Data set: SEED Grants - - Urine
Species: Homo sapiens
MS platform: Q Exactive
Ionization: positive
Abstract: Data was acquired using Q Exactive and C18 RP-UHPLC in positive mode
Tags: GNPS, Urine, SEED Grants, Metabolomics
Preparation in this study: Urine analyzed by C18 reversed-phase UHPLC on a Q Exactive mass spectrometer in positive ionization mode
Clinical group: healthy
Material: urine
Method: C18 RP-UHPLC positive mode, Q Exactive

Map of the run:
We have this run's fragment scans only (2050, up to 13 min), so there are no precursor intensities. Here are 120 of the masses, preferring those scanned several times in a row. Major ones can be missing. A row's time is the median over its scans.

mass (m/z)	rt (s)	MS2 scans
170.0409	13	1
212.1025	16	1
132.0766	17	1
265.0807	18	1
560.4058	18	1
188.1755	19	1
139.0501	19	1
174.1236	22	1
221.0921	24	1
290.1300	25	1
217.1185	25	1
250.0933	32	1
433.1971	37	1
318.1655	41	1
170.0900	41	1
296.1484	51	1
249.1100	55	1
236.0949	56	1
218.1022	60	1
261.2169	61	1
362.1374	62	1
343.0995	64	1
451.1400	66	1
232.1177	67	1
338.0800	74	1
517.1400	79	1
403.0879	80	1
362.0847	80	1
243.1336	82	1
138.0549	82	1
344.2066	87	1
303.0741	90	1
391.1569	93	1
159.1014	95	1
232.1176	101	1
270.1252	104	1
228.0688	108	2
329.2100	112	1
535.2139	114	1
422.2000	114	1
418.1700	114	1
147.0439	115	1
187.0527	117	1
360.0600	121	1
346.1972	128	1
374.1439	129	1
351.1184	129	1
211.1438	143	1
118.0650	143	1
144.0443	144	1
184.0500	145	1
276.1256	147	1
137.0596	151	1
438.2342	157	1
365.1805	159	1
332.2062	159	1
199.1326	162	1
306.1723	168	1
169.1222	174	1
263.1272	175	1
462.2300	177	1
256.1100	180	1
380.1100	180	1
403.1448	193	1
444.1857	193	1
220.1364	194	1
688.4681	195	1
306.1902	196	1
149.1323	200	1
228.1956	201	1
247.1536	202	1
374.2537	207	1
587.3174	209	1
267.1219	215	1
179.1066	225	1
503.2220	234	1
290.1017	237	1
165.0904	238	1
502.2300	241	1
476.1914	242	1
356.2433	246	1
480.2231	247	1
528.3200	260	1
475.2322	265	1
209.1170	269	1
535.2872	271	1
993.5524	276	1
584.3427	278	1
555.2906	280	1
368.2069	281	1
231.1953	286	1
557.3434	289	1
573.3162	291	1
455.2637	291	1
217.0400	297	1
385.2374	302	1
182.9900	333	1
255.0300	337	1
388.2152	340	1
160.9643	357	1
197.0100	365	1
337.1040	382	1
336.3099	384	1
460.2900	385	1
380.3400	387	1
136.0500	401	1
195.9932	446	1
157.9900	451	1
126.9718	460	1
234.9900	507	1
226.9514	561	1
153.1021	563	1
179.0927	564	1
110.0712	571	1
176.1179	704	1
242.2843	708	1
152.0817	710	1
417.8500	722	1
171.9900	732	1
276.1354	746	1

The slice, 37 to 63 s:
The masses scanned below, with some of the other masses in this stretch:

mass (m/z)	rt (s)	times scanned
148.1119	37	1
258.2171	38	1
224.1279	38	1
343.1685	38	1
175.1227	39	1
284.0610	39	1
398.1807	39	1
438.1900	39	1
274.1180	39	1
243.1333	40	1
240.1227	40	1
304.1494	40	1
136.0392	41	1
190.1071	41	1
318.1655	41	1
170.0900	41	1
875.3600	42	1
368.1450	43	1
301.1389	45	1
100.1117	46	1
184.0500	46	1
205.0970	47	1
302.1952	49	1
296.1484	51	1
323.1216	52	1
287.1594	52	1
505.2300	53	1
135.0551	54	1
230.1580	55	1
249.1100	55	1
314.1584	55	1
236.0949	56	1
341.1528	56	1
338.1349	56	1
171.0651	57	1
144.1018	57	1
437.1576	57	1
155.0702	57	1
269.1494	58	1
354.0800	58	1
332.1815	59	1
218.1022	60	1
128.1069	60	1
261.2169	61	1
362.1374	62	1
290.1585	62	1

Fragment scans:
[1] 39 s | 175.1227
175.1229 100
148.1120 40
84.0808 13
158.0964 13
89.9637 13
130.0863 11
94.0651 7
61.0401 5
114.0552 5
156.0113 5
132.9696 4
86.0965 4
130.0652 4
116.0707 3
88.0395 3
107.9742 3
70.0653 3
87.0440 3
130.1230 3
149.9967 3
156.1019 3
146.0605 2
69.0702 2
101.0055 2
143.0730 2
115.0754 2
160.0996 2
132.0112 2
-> Ion formula C11H15N2+; adduct and structure open. Possibly formed in the source. (p = 1.00).
Peak assignments:
- 69.0702: C5H9+
- 70.0653: C4H8N+
- 84.0808: C5H10N+ loss of C6H5N
- 86.0965: C5H12N+ loss of C6H3N
- 94.0651: C6H8N+ loss of C5H7N
- 130.0652: C9H8N+ loss of C2H7N
- 148.1120: C10H14N+ loss of HCN
- 158.0964: C11H12N+ loss of NH3
- 175.1229: C11H15N2+ (precursor)

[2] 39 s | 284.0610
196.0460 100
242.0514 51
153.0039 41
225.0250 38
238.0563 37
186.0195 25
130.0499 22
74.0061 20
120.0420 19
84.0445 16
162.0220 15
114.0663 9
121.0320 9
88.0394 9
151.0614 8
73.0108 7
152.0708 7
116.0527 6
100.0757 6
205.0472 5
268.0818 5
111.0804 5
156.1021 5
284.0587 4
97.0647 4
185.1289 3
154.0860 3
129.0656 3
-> Ion C9H18NO5S2+, likely [M+H]+ of C9H17NO5S2; structure open. (p = 0.98).
Peak assignments:
- 73.0108: C3H5S+
- 74.0061: C2H4NS+
- 84.0445: C4H6NO+
- 88.0394: C3H6NO2+
- 100.0757: C5H10NO+
- 111.0804: C7H11O+
- 116.0527: C5H10NS+
- 121.0320: C4H9O2S+
- 130.0499: C5H8NO3+
- 151.0614: C6H15S2+
- 152.0708: C8H10NO2+
- 153.0039: C4H9O2S2+
- 156.1021: C8H14NO2+
- 162.0220: C5H8NO3S+
- 196.0460: C6H14NO2S2+ loss of C3H4O3
- 225.0250: C7H13O4S2+ loss of C2H5NO
- 238.0563: C8H16NO3S2+ loss of CH2O2
- 242.0514: C7H16NO4S2+ loss of C2H2O
- 284.0587: C9H18NO5S2+ (precursor)
Possible structures for C9H17NO5S2 [M+H]+ (probability):
- CC(=O)NC(CSCCCS(C)(=O)=O)C(=O)O (in silico): 0.13
- 2-acetamido-3-(2-ethylsulfonylethylsulfanyl)propanoic acid, CCS(=O)(=O)CCSCC(NC(C)=O)C(=O)O: 0.06
- other: 0.81

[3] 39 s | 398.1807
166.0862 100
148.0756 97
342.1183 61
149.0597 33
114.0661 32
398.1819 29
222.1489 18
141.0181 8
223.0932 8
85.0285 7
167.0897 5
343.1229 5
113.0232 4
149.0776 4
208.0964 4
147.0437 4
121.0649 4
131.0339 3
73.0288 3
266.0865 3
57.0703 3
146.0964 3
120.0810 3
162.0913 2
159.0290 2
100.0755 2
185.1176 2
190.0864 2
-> Ion C19H28NO8+, likely [M+H]+ of C19H27NO8; structure open. (p = 0.84).
Peak assignments:
- 85.0285: C4H5O2+
- 113.0232: C5H5O3+
- 141.0181: C6H5O4+
- 147.0437: C9H7O2+
- 148.0756: C9H10NO+
- 149.0597: C9H9O2+
- 166.0862: C9H12NO2+
- 208.0964: C11H14NO3+
- 222.1489: C13H20NO2+
- 342.1183: C15H20NO8+ loss of C4H8
- 398.1819: C19H28NO8+ (precursor)

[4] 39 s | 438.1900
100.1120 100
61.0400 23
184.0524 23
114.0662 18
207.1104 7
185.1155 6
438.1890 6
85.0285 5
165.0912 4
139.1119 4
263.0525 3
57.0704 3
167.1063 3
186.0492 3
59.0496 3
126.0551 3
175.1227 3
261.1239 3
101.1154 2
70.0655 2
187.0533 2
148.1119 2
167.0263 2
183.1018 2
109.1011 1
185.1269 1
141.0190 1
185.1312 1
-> Low-mass fragments fit 114.0662 C4H8N3O+, 100.1120 C6H14N+. No formula scored well. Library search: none.

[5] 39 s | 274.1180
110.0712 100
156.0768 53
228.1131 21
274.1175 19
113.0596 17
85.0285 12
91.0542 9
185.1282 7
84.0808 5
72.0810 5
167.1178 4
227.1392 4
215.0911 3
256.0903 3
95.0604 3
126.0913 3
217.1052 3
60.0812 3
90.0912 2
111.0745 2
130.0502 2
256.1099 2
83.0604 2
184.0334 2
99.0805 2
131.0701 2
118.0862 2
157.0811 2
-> C14H15N3O3, [M+H]+: O=C(Cc1ccccc1)NC(Cc1cnc[nH]1)C(=O)O or an isomer (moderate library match).
Peak assignments:
- 83.0604: C4H7N2+
- 91.0542: C7H7+
- 95.0604: C5H7N2+
- 110.0712: C5H8N3+
- 156.0768: C6H10N3O2+
- 228.1131: C13H14N3O+ loss of CH2O2
- 274.1175: C14H16N3O3+ (precursor)

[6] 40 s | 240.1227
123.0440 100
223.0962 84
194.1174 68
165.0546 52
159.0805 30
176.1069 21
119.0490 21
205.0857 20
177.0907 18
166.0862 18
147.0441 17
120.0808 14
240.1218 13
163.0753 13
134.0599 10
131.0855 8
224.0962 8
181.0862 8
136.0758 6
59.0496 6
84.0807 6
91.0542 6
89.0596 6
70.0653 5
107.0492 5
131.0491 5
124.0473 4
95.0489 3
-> Ion formula C12H18NO4+; adduct and structure open. (p = 1.00).
Peak assignments:
- 59.0496: C3H7O+
- 70.0653: C4H8N+
- 84.0807: C5H10N+
- 89.0596: C4H9O2+
- 91.0542: C7H7+
- 107.0492: C7H7O+
- 119.0490: C8H7O+
- 120.0808: C8H10N+
- 123.0440: C7H7O2+
- 131.0491: C9H7O+
- 131.0855: C10H11+
- 134.0599: C8H8NO+
- 136.0758: C8H10NO+
- 147.0441: C9H7O2+
- 159.0805: C11H11O+
- 163.0753: C10H11O2+ loss of C2H7NO2
- 165.0546: C9H9O3+ loss of C3H9NO
- 166.0862: C9H12NO2+ loss of C3H6O2
- 176.1069: C11H14NO+ loss of CH2O2 + H2O
- 177.0907: C11H13O2+ loss of CH5NO2
- 181.0862: C10H13O3+ loss of C2H5NO
- 194.1174: C11H16NO2+ loss of CH2O2
- 205.0857: C12H13O3+ loss of H2O + NH3
- 223.0962: C12H15O4+ loss of NH3
- 240.1218: C12H18NO4+ (precursor)

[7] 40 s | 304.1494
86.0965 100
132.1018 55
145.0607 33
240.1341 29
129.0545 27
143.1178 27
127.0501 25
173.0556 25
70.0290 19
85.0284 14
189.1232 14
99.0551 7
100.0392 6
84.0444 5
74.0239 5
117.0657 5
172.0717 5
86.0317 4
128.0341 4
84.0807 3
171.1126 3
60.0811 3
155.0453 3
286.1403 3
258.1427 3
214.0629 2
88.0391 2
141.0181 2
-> Ion C12H22N3O6+, likely [M+H]+ of C12H21N3O6; structure open. (p = 0.97). Class: Polypeptides.
Peak assignments:
- 70.0290: C3H4NO+
- 74.0239: C2H4NO2+
- 84.0444: C4H6NO+
- 85.0284: C4H5O2+
- 86.0965: C5H12N+
- 99.0551: C4H7N2O+
- 100.0392: C4H6NO2+
- 117.0657: C4H9N2O2+
- 127.0501: C5H7N2O2+
- 128.0341: C5H6NO3+
- 129.0545: C6H9O3+
- 132.1018: C6H14NO2+
- 143.1178: C7H15N2O+
- 145.0607: C5H9N2O3+
- 172.0717: C6H10N3O3+
- 173.0556: C6H9N2O4+
- 189.1232: C8H17N2O3+
- 240.1341: C11H18N3O3+ loss of CH2O2 + H2O
Possible structures for C12H21N3O6 [M+H]+ (probability):
- Asp-Gly-Leu, CC(C)CC(NC(=O)CNC(=O)C(N)CC(=O)O)C(=O)O: 0.16
- Asp-Gly-Ile, CCC(C)C(NC(=O)CNC(=O)C(N)CC(=O)O)C(=O)O: 0.09
- other: 0.75

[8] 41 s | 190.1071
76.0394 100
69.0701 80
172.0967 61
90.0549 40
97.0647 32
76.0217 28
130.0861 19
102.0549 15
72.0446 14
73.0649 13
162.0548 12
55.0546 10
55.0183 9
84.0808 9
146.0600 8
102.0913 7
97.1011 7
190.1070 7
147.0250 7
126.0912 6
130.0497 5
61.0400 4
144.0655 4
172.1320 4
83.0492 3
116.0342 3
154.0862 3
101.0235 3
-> Ion formula C8H16NO4+; adduct and structure open. (p = 1.00). Class: Carboxylic acids and derivatives.
Peak assignments:
- 55.0183: C3H3O+
- 55.0546: C4H7+
- 69.0701: C5H9+
- 72.0446: C3H6NO+
- 73.0649: C4H9O+
- 76.0394: C2H6NO2+
- 84.0808: C5H10N+
- 90.0549: C3H8NO2+
- 97.0647: C6H9O+ loss of C2H7NO3
- 97.1011: C7H13+ loss of CH3NO4
- 102.0549: C4H8NO2+ loss of C4H8O2
- 102.0913: C5H12NO+ loss of C3H4O3
- 126.0912: C7H12NO+ loss of CH2O2 + H2O
- 130.0497: C5H8NO3+ loss of C3H8O
- 130.0861: C6H12NO2+ loss of C2H4O2
- 172.0967: C8H14NO3+ loss of H2O
- 190.1070: C8H16NO4+ (precursor)

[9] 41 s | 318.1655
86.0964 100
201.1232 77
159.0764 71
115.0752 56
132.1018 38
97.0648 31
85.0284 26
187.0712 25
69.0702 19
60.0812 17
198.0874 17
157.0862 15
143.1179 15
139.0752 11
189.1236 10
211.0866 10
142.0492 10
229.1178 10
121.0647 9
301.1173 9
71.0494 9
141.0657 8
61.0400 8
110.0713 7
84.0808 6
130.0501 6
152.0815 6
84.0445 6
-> Ion C13H24N3O6+, likely [M+H]+ of C13H23N3O6; structure open. (p = 0.95).
Peak assignments:
- 60.0812: C3H10N+
- 69.0702: C5H9+
- 71.0494: C4H7O+
- 84.0445: C4H6NO+
- 84.0808: C5H10N+
- 85.0284: C4H5O2+
- 86.0964: C5H12N+
- 97.0648: C6H9O+
- 110.0713: C5H8N3+
- 115.0752: C6H11O2+
- 121.0647: C8H9O+
- 130.0501: C5H8NO3+
- 132.1018: C6H14NO2+
- 139.0752: C8H11O2+
- 141.0657: C6H9N2O2+
- 142.0492: C6H8NO3+
- 143.1179: C7H15N2O+
- 152.0815: C7H10N3O+
- 157.0862: C8H13O3+
- 159.0764: C6H11N2O3+
- 187.0712: C7H11N2O4+
- 189.1236: C8H17N2O3+
- 198.0874: C8H12N3O3+
- 201.1232: C9H17N2O3+
- 229.1178: C10H17N2O4+ loss of C3H7NO2

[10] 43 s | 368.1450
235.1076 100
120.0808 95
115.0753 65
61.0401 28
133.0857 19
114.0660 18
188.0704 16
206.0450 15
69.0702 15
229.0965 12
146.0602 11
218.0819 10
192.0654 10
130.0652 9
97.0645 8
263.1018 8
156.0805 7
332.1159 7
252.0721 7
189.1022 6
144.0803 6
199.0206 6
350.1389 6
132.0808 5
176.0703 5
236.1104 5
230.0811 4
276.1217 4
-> Ion C16H22N3O7+, likely [M+H]+ of C16H21N3O7; structure open. (p = 0.98).
Peak assignments:
- 69.0702: C5H9+
- 97.0645: C6H9O+
- 114.0660: C4H8N3O+
- 115.0753: C6H11O2+
- 120.0808: C8H10N+
- 130.0652: C9H8N+
- 132.0808: C9H10N+
- 133.0857: C6H13O3+
- 144.0803: C10H10N+
- 146.0602: C9H8NO+
- 156.0805: C11H10N+
- 176.0703: C10H10NO2+
- 188.0704: C11H10NO2+
- 189.1022: C11H13N2O+
- 192.0654: C10H10NO3+
- 206.0450: C10H8NO4+
- 218.0819: C12H12NO3+
- 229.0965: C13H13N2O2+
- 230.0811: C13H12NO3+
- 235.1076: C12H15N2O3+
- 263.1018: C13H15N2O4+
- 276.1217: C15H18NO4+ loss of CH4N2O3
Possible structures for C16H21N3O7 [M+H]+ (probability):
- Asp-Phe-Ser, NC(CC(=O)O)C(=O)NC(Cc1ccccc1)C(=O)NC(CO)C(=O)O: 0.49
- Phe-Asp-Ser, NC(Cc1ccccc1)C(=O)NC(CC(=O)O)C(=O)NC(CO)C(=O)O: 0.04
- other: 0.47

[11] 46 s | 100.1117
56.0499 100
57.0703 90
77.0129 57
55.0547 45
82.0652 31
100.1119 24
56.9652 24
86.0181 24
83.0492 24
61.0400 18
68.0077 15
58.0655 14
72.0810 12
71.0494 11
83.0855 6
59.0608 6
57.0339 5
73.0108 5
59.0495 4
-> Ion C6H14N+, likely [M+H]+ of C6H13N; structure open. (p = 0.91).
Peak assignments:
- 55.0547: C4H7+ loss of C2H7N
- 56.0499: C3H6N+ loss of C3H8
- 57.0703: C4H9+ loss of C2H5N
- 58.0655: C3H8N+ loss of C3H6
- 72.0810: C4H10N+ loss of C2H4
- 83.0855: C6H11+ loss of NH3
- 100.1119: C6H14N+ (precursor)

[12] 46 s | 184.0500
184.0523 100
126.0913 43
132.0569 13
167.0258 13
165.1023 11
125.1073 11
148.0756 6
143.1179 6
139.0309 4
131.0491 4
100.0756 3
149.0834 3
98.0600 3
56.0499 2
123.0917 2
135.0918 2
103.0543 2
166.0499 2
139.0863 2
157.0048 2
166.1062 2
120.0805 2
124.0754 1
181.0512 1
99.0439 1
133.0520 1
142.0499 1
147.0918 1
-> No formula scored well. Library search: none.

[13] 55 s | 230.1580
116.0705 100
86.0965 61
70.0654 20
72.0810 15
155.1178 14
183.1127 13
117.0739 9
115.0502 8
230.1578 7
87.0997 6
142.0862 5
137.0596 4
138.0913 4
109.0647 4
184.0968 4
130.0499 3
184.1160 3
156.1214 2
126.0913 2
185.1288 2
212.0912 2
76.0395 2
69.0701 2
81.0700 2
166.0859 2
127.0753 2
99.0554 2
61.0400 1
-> Ion C11H21N2O3+, likely [M+H]+ of C11H20N2O3; structure open. What was isolated is the M+1 isotope of that ion. (p = 0.91)

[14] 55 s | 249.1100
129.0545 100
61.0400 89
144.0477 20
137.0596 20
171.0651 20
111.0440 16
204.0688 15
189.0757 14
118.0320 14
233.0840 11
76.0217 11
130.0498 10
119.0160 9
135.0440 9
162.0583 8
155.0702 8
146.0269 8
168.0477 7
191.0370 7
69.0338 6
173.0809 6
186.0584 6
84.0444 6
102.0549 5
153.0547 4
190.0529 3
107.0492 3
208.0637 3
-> Ion formula probably C12H18NaO4+. This ion alone may not settle the call. Some main peaks are unassigned, so the spectrum may be mixed.

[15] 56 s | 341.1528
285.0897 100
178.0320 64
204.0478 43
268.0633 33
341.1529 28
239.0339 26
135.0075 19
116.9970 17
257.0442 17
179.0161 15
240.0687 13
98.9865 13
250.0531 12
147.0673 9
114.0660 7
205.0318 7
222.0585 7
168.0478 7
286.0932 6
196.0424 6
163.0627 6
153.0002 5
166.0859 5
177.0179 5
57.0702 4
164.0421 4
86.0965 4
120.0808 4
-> Losses from the precursor: C4H8 to 285.0897. Low-mass fragments fit 114.0660 C4H8N3O+. No formula scored well. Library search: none.

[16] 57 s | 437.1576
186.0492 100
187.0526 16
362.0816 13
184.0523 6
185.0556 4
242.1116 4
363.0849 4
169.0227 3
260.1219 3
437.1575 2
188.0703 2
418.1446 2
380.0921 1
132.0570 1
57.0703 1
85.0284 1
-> Candidate ion formulas, none certain: C17H29N2O9S+ 0.10. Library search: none.

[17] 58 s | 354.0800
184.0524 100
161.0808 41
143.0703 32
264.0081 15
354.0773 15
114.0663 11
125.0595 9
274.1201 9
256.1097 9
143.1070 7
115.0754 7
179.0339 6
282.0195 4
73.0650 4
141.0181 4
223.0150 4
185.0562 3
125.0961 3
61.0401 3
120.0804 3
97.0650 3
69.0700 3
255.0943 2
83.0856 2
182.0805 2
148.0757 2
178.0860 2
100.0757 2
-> Low-mass fragments fit 143.1070 C8H15O2+, 143.0703 C7H11O3+, 115.0754 C6H11O2+. No formula scored well. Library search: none.

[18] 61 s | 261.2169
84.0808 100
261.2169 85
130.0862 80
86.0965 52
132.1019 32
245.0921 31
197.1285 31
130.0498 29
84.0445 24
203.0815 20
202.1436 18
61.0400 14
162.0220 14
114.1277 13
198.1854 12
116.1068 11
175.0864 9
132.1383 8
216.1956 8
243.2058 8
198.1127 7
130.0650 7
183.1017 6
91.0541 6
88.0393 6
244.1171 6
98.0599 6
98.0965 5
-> Ion formula C13H29N2O3+; adduct and structure open. (p = 0.98). Class: Carboxylic acids and derivatives.
Peak assignments:
- 84.0445: C4H6NO+
- 84.0808: C5H10N+
- 86.0965: C5H12N+
- 88.0393: C3H6NO2+
- 91.0541: C7H7+
- 98.0599: C5H8NO+
- 98.0965: C6H12N+
- 114.1277: C7H16N+
- 116.1068: C6H14NO+
- 130.0498: C5H8NO3+
- 130.0862: C6H12NO2+
- 132.1019: C6H14NO2+
- 132.1383: C7H18NO+
- 198.1854: C12H24NO+ loss of CH5NO2
- 202.1436: C10H20NO3+ loss of C3H9N
- 216.1956: C12H26NO2+ loss of CH3NO
- 243.2058: C13H27N2O2+ loss of H2O
- 261.2169: C13H29N2O3+ (precursor)

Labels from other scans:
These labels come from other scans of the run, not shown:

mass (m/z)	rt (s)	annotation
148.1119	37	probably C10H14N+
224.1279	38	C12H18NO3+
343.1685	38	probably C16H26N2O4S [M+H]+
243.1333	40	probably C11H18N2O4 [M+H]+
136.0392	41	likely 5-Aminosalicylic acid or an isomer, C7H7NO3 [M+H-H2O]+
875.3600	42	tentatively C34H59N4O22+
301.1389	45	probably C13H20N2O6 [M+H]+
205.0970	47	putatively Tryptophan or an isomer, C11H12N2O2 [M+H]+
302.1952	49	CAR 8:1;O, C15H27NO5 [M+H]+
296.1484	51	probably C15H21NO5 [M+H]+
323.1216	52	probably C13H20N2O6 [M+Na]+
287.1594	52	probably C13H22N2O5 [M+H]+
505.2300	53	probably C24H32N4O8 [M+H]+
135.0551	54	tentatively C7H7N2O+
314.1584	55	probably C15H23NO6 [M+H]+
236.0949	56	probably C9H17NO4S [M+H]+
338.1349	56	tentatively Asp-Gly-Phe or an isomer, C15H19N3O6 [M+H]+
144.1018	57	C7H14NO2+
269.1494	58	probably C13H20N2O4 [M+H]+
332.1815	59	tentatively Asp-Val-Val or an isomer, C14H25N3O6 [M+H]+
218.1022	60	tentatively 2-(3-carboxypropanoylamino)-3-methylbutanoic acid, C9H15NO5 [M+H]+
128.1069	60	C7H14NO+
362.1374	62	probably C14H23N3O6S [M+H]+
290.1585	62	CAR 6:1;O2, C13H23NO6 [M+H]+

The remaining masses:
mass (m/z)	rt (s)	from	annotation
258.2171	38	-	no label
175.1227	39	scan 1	C11H15N2+
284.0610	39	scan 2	probably C9H17NO5S2 [M+H]+
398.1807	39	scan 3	probably C19H27NO8 [M+H]+
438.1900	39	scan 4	no label
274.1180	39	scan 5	tentatively O=C(Cc1ccccc1)NC(Cc1cnc[nH]1)C(=O)O or an isomer, C14H15N3O3 [M+H]+
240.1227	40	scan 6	C12H18NO4+
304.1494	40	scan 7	probably C12H21N3O6 [M+H]+
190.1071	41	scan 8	C8H16NO4+
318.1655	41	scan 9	probably C13H23N3O6 [M+H]+
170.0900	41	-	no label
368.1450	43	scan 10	probably C16H21N3O7 [M+H]+
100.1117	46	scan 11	probably C6H13N [M+H]+
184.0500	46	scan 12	no label
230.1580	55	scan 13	perhaps an isotope peak of C11H21N2O3+
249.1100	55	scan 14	tentatively C12H18NaO4+ (the spectrum may be mixed)
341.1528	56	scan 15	no label
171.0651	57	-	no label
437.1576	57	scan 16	no label
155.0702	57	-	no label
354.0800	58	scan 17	no label
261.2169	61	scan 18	C13H29N2O3+